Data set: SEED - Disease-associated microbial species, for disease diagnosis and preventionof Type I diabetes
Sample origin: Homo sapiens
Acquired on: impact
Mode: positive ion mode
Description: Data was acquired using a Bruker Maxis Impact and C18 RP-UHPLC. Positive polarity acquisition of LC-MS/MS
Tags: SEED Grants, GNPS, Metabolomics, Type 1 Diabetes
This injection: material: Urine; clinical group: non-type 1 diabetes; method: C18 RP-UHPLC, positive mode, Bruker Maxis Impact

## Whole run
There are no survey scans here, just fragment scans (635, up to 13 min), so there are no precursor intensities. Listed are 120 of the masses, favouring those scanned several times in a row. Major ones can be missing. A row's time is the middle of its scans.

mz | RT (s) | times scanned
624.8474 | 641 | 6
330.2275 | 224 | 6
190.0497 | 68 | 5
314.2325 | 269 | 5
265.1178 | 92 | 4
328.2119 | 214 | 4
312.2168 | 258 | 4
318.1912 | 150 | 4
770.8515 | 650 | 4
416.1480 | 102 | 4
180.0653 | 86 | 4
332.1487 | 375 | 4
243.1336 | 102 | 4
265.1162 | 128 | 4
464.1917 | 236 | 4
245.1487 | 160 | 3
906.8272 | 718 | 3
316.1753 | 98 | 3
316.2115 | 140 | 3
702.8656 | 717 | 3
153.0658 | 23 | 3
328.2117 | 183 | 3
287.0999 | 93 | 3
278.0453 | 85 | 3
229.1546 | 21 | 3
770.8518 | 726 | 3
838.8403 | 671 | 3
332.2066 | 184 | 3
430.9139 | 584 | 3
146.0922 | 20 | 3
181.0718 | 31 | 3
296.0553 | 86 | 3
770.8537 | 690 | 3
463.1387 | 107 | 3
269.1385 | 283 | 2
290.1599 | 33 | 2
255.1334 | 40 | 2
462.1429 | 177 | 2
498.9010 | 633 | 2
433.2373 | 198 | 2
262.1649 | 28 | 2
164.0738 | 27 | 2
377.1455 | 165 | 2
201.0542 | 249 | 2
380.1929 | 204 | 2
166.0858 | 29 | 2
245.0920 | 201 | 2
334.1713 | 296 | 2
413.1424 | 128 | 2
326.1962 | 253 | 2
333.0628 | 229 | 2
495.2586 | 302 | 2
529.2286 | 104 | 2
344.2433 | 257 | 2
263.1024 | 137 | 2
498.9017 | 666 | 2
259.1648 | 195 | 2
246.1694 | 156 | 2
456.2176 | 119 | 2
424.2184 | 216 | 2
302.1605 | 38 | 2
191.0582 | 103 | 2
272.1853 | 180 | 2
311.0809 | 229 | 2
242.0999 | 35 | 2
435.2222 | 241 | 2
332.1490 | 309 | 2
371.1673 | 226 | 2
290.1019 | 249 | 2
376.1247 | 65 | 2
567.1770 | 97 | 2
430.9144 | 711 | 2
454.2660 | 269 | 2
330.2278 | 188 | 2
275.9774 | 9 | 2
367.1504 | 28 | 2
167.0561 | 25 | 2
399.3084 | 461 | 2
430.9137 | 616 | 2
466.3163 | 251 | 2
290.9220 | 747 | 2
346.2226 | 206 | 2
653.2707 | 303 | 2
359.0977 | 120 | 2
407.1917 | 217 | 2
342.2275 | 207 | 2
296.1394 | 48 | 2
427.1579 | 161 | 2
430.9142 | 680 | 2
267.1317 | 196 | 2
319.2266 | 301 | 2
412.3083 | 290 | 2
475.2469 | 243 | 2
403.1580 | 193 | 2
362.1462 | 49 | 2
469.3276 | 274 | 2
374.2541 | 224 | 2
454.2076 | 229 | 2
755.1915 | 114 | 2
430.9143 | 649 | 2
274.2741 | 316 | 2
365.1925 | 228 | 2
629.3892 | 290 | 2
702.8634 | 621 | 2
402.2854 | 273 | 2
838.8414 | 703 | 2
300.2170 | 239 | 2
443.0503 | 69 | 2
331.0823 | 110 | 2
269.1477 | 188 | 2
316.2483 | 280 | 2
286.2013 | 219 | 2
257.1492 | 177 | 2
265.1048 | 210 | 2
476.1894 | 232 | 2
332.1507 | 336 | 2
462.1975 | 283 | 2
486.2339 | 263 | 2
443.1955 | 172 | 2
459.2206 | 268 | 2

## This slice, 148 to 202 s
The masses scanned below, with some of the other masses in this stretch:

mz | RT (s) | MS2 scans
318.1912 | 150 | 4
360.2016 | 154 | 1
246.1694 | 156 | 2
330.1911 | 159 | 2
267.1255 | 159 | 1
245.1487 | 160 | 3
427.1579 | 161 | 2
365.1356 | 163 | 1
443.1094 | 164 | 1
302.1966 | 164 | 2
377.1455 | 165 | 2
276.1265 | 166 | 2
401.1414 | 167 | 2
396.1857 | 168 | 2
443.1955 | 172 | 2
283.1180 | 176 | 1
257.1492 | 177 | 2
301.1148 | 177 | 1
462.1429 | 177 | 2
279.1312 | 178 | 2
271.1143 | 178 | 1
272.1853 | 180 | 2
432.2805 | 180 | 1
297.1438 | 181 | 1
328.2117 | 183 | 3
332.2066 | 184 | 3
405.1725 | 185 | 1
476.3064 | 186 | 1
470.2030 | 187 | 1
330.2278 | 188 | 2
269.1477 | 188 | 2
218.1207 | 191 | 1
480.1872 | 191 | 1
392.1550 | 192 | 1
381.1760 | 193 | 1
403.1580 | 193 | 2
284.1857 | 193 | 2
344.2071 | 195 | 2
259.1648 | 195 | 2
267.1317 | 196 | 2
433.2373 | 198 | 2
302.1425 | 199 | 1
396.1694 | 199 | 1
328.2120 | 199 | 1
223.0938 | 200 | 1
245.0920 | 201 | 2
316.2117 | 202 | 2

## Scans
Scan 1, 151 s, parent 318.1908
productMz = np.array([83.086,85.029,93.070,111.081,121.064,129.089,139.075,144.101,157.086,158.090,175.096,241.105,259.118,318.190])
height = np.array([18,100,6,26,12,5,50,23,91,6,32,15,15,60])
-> CAR 8:1;O2, C15H27NO6, [M+H]+; acylcarnitine by its class-specific fragments. The places of the oxygens and of any double bond are not determined.
Fragment ions:
  83.086 C6H11+
  85.029 C4H5O2+
  93.070 C7H9+
  111.081 C7H11O+
  121.064 C8H9O+
  139.075 C8H11O2+ (loss of C7H17NO4)
  144.101 C7H14NO2+ (loss of C8H14O4)
  157.086 C8H13O3+ (loss of C7H15NO3)
  175.096 C8H15O4+ (loss of C7H13NO2)
  259.118 C12H19O6+ (loss of C3H9N)
  318.190 precursor

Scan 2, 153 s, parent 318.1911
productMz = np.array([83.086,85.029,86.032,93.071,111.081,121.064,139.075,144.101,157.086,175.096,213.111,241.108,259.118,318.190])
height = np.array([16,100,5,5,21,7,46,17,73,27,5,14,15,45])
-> acylcarnitine; CAR 8:1;O2; C15H27NO6; [M+H]+.
Fragment ions:
  83.086 C6H11+
  85.029 C4H5O2+
  93.071 C7H9+
  111.081 C7H11O+
  121.064 C8H9O+
  139.075 C8H11O2+ (loss of C7H17NO4)
  144.101 C7H14NO2+ (loss of C8H14O4)
  157.086 C8H13O3+ (loss of C7H15NO3)
  175.096 C8H15O4+ (loss of C7H13NO2)
  213.111 C11H17O4+ (loss of C4H11NO2)
  241.108 C12H17O5+
  259.118 C12H19O6+ (loss of C3H9N)
  318.190 precursor

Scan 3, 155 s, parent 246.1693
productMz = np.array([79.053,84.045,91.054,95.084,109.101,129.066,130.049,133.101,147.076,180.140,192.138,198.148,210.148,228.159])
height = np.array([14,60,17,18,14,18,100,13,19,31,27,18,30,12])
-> The ion is C12H24NO4+. (p = 0.97).
Fragment ions:
  79.053 C6H7+
  91.054 C7H7+
  109.101 C8H13+ (loss of C4H11NO4)
  130.049 C5H8NO3+ (loss of C7H16O)
  133.101 C10H13+
  192.138 C12H18NO+ (loss of 3 H2O)
  198.148 C11H20NO2+ (loss of CH4O2)
  210.148 C12H20NO2+ (loss of 2 H2O)
  228.159 C12H22NO3+ (loss of H2O)

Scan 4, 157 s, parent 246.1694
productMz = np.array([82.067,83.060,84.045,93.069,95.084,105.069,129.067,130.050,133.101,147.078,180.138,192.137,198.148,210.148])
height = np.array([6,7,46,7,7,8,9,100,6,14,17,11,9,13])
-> The ion is C12H24NO4+. (p = 0.97).
Fragment ions:
  84.045 C4H6NO+ (loss of C8H18O3)
  130.050 C5H8NO3+ (loss of C7H16O)
  133.101 C10H13+
  180.138 C11H18NO+
  192.137 C12H18NO+ (loss of 3 H2O)
  198.148 C11H20NO2+ (loss of CH4O2)
  210.148 C12H20NO2+ (loss of 2 H2O)

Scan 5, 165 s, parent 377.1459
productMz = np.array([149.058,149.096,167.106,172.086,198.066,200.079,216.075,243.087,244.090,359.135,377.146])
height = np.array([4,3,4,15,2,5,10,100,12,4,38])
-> Level 3: C17H20N4O6 | [M+H]+ | Riboflavin or isomer | c12nc(=O)[nH]c(=O)c-1nc1cc(C)c(C)cc1n2CC(O)C(O)C(O)CO. Class: Organoheterocyclic compounds / Pteridines and derivatives.
Fragment ions:
  172.086 C10H10N3+
  198.066 C11H8N3O+ (loss of C6H13NO5)
  359.135 C17H19N4O5+ (loss of H2O)
  377.146 precursor

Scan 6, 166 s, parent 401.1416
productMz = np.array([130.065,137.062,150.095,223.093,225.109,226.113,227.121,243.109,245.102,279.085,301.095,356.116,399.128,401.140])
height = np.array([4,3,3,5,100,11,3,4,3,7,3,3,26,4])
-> Ion C16H26NaO10+, likely [M+Na]+ of C16H26O10; structure open. Another ion of the same compound would help confirm this. (p = 0.92).
Fragment ions:
  223.093 C10H16NaO4+ (loss of C6H10O6)
  225.109 C10H18NaO4+ (loss of C6H8O6)
  401.140 precursor

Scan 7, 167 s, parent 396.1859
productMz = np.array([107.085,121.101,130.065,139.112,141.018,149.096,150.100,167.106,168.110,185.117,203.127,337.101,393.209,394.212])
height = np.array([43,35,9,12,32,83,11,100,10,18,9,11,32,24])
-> Elutes with scan 6, and the two masses fit one molecule, C16H26O10, as [M+Na]+ there and [M+NH4]+ here. That would make the ion C16H30NO10+.
Fragment ions:
  107.085 C8H11+
  121.101 C9H13+
  139.112 C9H15O+
  141.018 C6H5O4+
  149.096 C10H13O+
  167.106 C10H15O2+
  185.117 C10H17O3+
  203.127 C10H19O4+ (loss of C6H11NO6)

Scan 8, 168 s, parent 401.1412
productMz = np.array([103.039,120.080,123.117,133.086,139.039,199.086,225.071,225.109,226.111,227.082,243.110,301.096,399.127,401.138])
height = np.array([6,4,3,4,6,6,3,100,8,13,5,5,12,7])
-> Ion C16H26NaO10+, likely [M+Na]+ of C16H26O10; structure open. Another ion of the same compound would help confirm this. (p = 0.92).
Fragment ions:
  103.039 C4H7O3+
  139.039 C7H7O3+
  225.109 C10H18NaO4+ (loss of C6H8O6)
  401.138 precursor

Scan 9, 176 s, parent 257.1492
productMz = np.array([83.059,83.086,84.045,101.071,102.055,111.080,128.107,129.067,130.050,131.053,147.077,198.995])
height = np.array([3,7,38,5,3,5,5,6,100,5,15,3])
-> Ion C12H21N2O4+, likely [M+H]+ of C12H20N2O4; structure open. (p = 0.98). Likely class: Carboxylic acids and derivatives.
Fragment ions:
  83.086 C6H11+ (loss of C6H10N2O4)
  84.045 C4H6NO+ (loss of C8H15NO3)
  101.071 C4H9N2O+ (loss of C8H12O3)
  111.080 C7H11O+ (loss of C5H10N2O3)
  128.107 C7H14NO+ (loss of C5H7NO3)
  129.067 C5H9N2O2+ (loss of C7H12O2)
  130.050 C5H8NO3+ (loss of C7H13NO)
  147.077 C5H11N2O3+ (loss of C7H10O)
Ranked candidates for C12H20N2O4 [M+H]+:
  N(2)-[(2E)-3-methylhex-2-enoyl]-glutamine, CCCC(C)=CC(=O)NC(CCC(N)=O)C(=O)O 15%
  5-amino-2-(hept-2-enoylamino)-5-oxopentanoic acid, CCCCC=CC(=O)NC(CCC(N)=O)C(=O)O (in silico) 14%
  not listed 71%

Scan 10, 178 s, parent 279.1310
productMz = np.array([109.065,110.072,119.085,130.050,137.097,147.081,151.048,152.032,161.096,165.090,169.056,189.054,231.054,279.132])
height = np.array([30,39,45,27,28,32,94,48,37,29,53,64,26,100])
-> Elutes with scan 9, and the two masses fit one molecule, C12H20N2O4, as [M+H]+ there and [M+Na]+ here. That would make the ion C12H20N2NaO4+.
Fragment ions:
  109.065 C7H9O+ (loss of C5H11N2NaO3)
  119.085 C9H11+ (loss of C3H9N2NaO4)
  130.050 C5H8NO3+ (loss of C7H12NNaO)
  147.081 C10H11O+
  151.048 C5H8N2NaO2+ (loss of C7H12O2)
  152.032 C5H7NNaO3+ (loss of C7H13NO)
  161.096 C11H13O+
  165.090 C10H13O2+ (loss of C2H7N2NaO2)
  279.132 precursor
Ranked candidates for C12H20N2O4 [M+Na]+:
  C=CCCCCC(=O)NC(CCC(N)=O)C(=O)O (in silico) 11%
  N(2)-[(2E)-3-methylhex-2-enoyl]-glutamine, CCCC(C)=CC(=O)NC(CCC(N)=O)C(=O)O 10%
  not listed 79%

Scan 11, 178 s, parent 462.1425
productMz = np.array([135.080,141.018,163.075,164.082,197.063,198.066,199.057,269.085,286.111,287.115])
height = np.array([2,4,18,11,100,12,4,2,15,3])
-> Ion C19H28NO10S+, likely [M+H]+ of C19H27NO10S; structure open. (p = 0.72).
Fragment ions:
  163.075 C10H11O2+
  197.063 C10H13O2S+
  286.111 C13H20NO4S+ (loss of C6H8O6)

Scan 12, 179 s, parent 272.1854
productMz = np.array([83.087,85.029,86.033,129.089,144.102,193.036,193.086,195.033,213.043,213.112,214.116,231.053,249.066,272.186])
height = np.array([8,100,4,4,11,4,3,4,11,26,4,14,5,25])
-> [M+H]+ of CAR 7:1, C14H25NO4 (rule-based lipid annotation). Double-bond position and branching are not determined.
Fragment ions:
  85.029 C4H5O2+ (loss of C10H21NO2)
  144.102 C7H14NO2+ (loss of C7H12O2)
  213.112 C11H17O4+ (loss of C3H9N)
  272.186 precursor

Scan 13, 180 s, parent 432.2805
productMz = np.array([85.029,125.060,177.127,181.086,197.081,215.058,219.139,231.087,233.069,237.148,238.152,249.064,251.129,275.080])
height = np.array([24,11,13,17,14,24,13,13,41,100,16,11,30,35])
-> [M+NH4]+ of C18H38O10, probably Nonaethylene glycol, OCCOCCOCCOCCOCCOCCOCCOCCOCCO. (p = 0.73). Likely class: Organooxygen compounds. A better scan would help confirm this.
Fragment ions:
  85.029 C4H5O2+
  125.060 C7H9O2+
  177.127 C12H17O+
  181.086 C10H13O3+
  197.081 C10H13O4+
  219.139 C14H19O2+
  231.087 C10H15O6+
  237.148 C14H21O3+
Ranked candidates for C18H38O10 [M+NH4]+:
  Nonaethylene glycol, OCCOCCOCCOCCOCCOCCOCCOCCOCCO 73%
  not listed 27%

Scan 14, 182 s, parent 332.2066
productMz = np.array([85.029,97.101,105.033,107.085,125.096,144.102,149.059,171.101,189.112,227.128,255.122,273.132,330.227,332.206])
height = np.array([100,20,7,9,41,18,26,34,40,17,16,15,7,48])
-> Level 3: CAR 9:1;O2 | C16H29NO6 | [M+H]+.
Fragment ions:
  85.029 C4H5O2+
  97.101 C7H13+
  105.033 C7H5O+
  107.085 C8H11+
  125.096 C8H13O+
  144.102 C7H14NO2+ (loss of C9H16O4)
  149.059 C9H9O2+
  171.101 C9H15O3+ (loss of C7H15NO3)
  189.112 C9H17O4+ (loss of C7H13NO2)
  227.128 C12H19O4+ (loss of C4H11NO2)
  255.122 C13H19O5+
  273.132 C13H21O6+ (loss of C3H9N)
  332.206 precursor

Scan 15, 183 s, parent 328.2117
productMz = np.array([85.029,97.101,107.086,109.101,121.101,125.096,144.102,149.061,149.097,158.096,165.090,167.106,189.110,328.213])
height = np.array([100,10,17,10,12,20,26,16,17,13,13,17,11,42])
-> Level 3: CAR 10:2;O | C17H29NO5 | [M+H]+.
Fragment ions:
  97.101 C7H13+
  107.086 C8H11+
  109.101 C8H13+
  121.101 C9H13+
  125.096 C8H13O+
  144.102 C7H14NO2+ (loss of C10H16O3)
  149.061 C9H9O2+
  149.097 C10H13O+ (loss of C7H17NO4)
  158.096 C11H12N+
  165.090 C10H13O2+ (loss of C7H17NO3)
  167.106 C10H15O2+ (loss of C7H15NO3)
  328.213 precursor

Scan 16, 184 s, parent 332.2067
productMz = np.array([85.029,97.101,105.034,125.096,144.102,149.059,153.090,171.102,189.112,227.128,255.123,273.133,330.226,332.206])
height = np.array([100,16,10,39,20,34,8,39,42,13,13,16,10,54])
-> Fragments are those of a acylcarnitine. Mass fits CAR 9:1;O2, C16H29NO6, as [M+H]+.
Fragment ions:
  85.029 C4H5O2+
  97.101 C7H13+
  105.034 C7H5O+
  125.096 C8H13O+
  144.102 C7H14NO2+ (loss of C9H16O4)
  149.059 C9H9O2+
  153.090 C9H13O2+ (loss of C7H17NO4)
  171.102 C9H15O3+ (loss of C7H15NO3)
  189.112 C9H17O4+ (loss of C7H13NO2)
  227.128 C12H19O4+ (loss of C4H11NO2)
  255.123 C13H19O5+
  273.133 C13H21O6+ (loss of C3H9N)
  332.206 precursor

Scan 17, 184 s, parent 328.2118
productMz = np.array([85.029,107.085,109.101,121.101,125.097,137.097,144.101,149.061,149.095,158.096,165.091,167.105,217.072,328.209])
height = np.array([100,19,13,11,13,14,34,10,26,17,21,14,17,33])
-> CAR 10:2;O, C17H29NO5, [M+H]+; acylcarnitine by its class-specific fragments.
Fragment ions:
  85.029 C4H5O2+
  107.085 C8H11+
  109.101 C8H13+
  121.101 C9H13+
  137.097 C9H13O+ (loss of C8H17NO4)
  149.095 C10H13O+ (loss of C7H17NO4)
  158.096 C11H12N+
  165.091 C10H13O2+ (loss of C7H17NO3)
  328.209 precursor

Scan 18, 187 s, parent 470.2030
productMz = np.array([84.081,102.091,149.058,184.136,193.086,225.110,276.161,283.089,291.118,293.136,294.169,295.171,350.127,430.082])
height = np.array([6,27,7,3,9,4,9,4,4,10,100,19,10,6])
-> Tentative composition C22H32NO10+. (p = 0.66).
Fragment ions:
  84.081 C5H10N+
  102.091 C5H12NO+
  193.086 C11H13O3+
  276.161 C16H22NO3+ (loss of C6H10O7)
  294.169 C16H24NO4+ (loss of C6H8O6)

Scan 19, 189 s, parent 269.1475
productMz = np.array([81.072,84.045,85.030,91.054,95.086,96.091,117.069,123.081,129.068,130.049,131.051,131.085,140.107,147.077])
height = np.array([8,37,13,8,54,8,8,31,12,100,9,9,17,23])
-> Ion C13H21N2O4+, likely [M+H]+ of C13H20N2O4; structure open. (p = 0.71). Likely class: Carboxylic acids and derivatives.
Fragment ions:
  84.045 C4H6NO+ (loss of C9H15NO3)
  91.054 C7H7+ (loss of C6H14N2O4)
  95.086 C7H11+ (loss of C6H10N2O4)
  117.069 C9H9+ (loss of C4H12N2O4)
  123.081 C8H11O+ (loss of C5H10N2O3)
  130.049 C5H8NO3+ (loss of C8H13NO)
  131.085 C10H11+ (loss of C3H10N2O4)
  140.107 C8H14NO+ (loss of C5H7NO3)
  147.077 C5H11N2O3+ (loss of C8H10O)

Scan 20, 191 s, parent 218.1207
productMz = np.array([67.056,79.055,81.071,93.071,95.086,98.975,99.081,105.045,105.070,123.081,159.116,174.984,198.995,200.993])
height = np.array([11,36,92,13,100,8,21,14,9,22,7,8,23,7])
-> Tentative composition C10H20NO2S+. The call may need more than this one scan.

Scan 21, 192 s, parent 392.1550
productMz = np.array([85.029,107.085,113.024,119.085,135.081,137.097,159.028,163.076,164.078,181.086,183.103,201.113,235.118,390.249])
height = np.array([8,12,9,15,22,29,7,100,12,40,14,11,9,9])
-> Ion C16H26NO10+, likely [M+NH4]+ of C16H22O10; structure open. (p = 0.97).
Fragment ions:
  85.029 C4H5O2+
  107.085 C8H11+
  113.024 C5H5O3+
  119.085 C9H11+
  135.081 C9H11O+
  137.097 C9H13O+
  159.028 C6H7O5+
  163.076 C10H11O2+
  181.086 C10H13O3+
  201.113 C10H17O4+ (loss of C6H9NO6)
  235.118 C10H19O6+ (loss of C6H7NO4)

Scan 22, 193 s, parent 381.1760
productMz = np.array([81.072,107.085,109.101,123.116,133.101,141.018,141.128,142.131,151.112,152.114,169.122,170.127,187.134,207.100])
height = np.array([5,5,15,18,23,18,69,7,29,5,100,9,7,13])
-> Ion C16H29O10+, likely [M+H]+ of C16H28O10; structure open. (p = 0.96).
Fragment ions:
  107.085 C8H11+
  109.101 C8H13+
  123.116 C9H15+
  133.101 C10H13+
  141.018 C6H5O4+
  141.128 C9H17O+
  151.112 C10H15O+
  169.122 C10H17O2+
  207.100 C12H15O3+

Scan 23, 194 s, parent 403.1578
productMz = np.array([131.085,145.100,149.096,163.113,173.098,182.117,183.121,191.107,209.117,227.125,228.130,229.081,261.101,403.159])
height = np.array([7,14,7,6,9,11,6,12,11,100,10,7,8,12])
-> Comes out with scan 22, and together they fit one molecule, C16H28O10, as [M+H]+ there and [M+Na]+ here. So this ion is probably C16H28NaO10+.
Fragment ions:
  131.085 C10H11+
  145.100 C11H13+
  149.096 C10H13O+
  163.113 C11H15O+
  191.107 C12H15O2+
  209.117 C12H17O3+
  227.125 C10H20NaO4+ (loss of C6H8O6)
  403.159 precursor

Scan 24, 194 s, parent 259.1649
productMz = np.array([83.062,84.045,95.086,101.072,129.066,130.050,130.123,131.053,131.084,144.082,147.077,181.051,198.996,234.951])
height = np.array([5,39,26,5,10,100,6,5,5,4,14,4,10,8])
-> Likely Gln-C7:0, CCCCCCC(=O)NC(CCC(N)=O)C(=O)O or a close isomer (C12H22N2O4, [M+H]+). (p = 0.87). Likely class: Carboxylic acids and derivatives.
Fragment ions:
  84.045 C4H6NO+ (loss of C8H17NO3)
  95.086 C7H11+ (loss of C5H12N2O4)
  129.066 C5H9N2O2+ (loss of C7H14O2)
  130.050 C5H8NO3+ (loss of C7H15NO)
  130.123 C7H16NO+ (loss of C5H7NO3)
  144.082 C10H10N+
  147.077 C5H11N2O3+ (loss of C7H12O)
Ranked candidates for C12H22N2O4 [M+H]+:
  Gln-C7:0, CCCCCCC(=O)NC(CCC(N)=O)C(=O)O 19%
  4-methylhexanoylglutamine, CCC(C)CCC(=O)NC(CCC(N)=O)C(=O)O 14%
  CC(C)CCCC(=O)NC(CCC(N)=O)C(=O)O (in silico) 5%
  not listed 62%

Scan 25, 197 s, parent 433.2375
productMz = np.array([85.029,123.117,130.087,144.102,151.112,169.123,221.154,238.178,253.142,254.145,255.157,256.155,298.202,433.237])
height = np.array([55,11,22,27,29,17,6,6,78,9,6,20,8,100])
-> Tentative composition C20H37N2O6S+. (p = 0.74).
Fragment ions:
  85.029 C4H5O2+
  123.117 C9H15+
  130.087 C6H12NO2+
  144.102 C7H14NO2+
  151.112 C10H15O+
  169.123 C10H17O2+
  221.154 C14H21O2+
  253.142 C14H21O4+ (loss of C6H16N2O2S)
  256.155 C13H22NO4+ (loss of C7H15NO2S)
  298.202 C16H28NO4+ (loss of C4H9NO2S)
  433.237 precursor

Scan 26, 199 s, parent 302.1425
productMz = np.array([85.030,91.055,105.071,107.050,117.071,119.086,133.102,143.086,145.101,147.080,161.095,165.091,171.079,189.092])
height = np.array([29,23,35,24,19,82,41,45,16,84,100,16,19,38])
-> Tentative composition C14H24NO4S+. (p = 0.50).
Fragment ions:
  91.055 C7H7+
  105.071 C8H9+ (loss of C6H15NO4S)
  107.050 C7H7O+ (loss of C7H17NO3S)
  117.071 C9H9+
  119.086 C9H11+ (loss of C5H13NO4S)
  133.102 C10H13+ (loss of C4H11NO4S)
  143.086 C11H11+
  145.101 C11H13+
  147.080 C10H11O+
  161.095 C11H13O+
  165.091 C10H13O2+ (loss of C4H11NO2S)
  189.092 C12H13O2+

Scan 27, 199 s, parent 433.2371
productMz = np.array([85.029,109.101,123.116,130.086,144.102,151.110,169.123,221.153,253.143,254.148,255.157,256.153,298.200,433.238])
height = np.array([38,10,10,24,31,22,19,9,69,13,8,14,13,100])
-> Tentative composition C20H37N2O6S+. (p = 0.74).
Fragment ions:
  85.029 C4H5O2+
  109.101 C8H13+
  123.116 C9H15+
  130.086 C6H12NO2+
  144.102 C7H14NO2+
  169.123 C10H17O2+
  221.153 C14H21O2+
  253.143 C14H21O4+ (loss of C6H16N2O2S)
  255.157 C9H23N2O6+ (loss of C11H14S)
  256.153 C13H22NO4+ (loss of C7H15NO2S)
  298.200 C16H28NO4+ (loss of C4H9NO2S)
  433.238 precursor

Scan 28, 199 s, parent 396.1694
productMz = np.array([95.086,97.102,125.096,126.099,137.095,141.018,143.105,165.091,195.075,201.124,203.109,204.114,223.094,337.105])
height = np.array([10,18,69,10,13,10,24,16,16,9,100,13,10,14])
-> Tentative composition C16H30NO8S+. (p = 0.78).
Fragment ions:
  95.086 C7H11+
  97.102 C7H13+
  125.096 C8H13O+
  141.018 C6H5O4+
  165.091 C10H13O2+
  203.109 C10H19O2S+ (loss of C6H11NO6)

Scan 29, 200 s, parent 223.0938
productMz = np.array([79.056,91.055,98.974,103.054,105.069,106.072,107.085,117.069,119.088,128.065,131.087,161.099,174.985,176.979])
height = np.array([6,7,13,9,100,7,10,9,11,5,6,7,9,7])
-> Tentative composition C10H16NaO4+. (p = 0.65).
Fragment ions:
  91.055 C7H7+
  103.054 C8H7+
  105.069 C8H9+
  107.085 C8H11+ (loss of C2H5NaO4)
  117.069 C9H9+

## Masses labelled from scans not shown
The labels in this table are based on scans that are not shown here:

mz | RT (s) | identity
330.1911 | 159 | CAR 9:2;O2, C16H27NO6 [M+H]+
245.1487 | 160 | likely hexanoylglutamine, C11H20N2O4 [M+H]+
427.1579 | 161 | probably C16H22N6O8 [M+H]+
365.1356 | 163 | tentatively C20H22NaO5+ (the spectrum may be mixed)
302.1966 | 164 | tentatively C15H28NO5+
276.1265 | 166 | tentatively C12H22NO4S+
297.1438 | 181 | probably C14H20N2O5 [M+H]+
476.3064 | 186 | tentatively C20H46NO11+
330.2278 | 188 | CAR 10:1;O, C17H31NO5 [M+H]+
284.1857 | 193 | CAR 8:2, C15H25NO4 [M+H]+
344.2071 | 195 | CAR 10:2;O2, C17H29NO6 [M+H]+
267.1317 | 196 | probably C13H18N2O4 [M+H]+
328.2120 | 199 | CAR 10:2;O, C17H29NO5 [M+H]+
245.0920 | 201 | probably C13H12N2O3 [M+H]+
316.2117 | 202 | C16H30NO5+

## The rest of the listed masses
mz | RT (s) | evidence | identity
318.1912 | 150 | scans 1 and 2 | CAR 8:1;O2, C15H27NO6 [M+H]+
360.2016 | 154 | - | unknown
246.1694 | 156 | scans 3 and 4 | C12H24NO4+
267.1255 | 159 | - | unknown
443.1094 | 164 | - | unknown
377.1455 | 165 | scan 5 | tentatively Riboflavin or an isomer, C17H20N4O6 [M+H]+
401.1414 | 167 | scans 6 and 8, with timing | probably [M+Na]+ of the molecule that gives 396.1857 (C16H26O10)
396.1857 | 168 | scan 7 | probably C16H26O10 [M+NH4]+
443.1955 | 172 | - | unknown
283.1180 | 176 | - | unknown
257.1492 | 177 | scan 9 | probably C12H20N2O4 [M+H]+
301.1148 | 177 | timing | probably [M+2Na-H]+ of the molecule that gives 257.1492 (C12H20N2O4)
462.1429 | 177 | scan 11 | probably C19H27NO10S [M+H]+
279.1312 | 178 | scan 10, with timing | probably [M+Na]+ of the molecule that gives 257.1492 (C12H20N2O4)
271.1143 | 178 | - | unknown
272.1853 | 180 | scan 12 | CAR 7:1, C14H25NO4 [M+H]+
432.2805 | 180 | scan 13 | likely Nonaethylene glycol, C18H38O10 [M+NH4]+, usually a lab contaminant
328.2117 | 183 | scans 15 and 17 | CAR 10:2;O, C17H29NO5 [M+H]+
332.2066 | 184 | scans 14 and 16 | CAR 9:1;O2, C16H29NO6 [M+H]+
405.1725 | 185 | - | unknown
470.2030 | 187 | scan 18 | tentatively C22H32NO10+
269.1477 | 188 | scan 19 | probably C13H20N2O4 [M+H]+
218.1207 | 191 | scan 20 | tentatively C10H20NO2S+
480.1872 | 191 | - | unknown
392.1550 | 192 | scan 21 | probably C16H22O10 [M+NH4]+
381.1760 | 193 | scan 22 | probably C16H28O10 [M+H]+
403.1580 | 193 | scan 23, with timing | probably [M+Na]+ of the molecule that gives 381.1760 (C16H28O10)
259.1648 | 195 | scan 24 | likely Gln-C7:0 or an isomer, C12H22N2O4 [M+H]+
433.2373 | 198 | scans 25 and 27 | tentatively C20H37N2O6S+
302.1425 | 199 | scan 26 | tentatively C14H24NO4S+
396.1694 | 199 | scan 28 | tentatively C16H30NO8S+
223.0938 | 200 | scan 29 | tentatively C10H16NaO4+

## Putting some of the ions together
- At 168 s, 2 masses probably come from one molecule, C16H26O10: 396.1857 [M+NH4]+ and 401.1414 [M+Na]+.
- At 177 s, 3 masses probably come from one molecule, C12H20N2O4: 257.1492 [M+H]+, 279.1312 [M+Na]+ and 301.1148 [M+2Na-H]+.
- At 193 s, 2 masses probably come from one molecule, C16H28O10: 381.1760 [M+H]+ and 403.1580 [M+Na]+.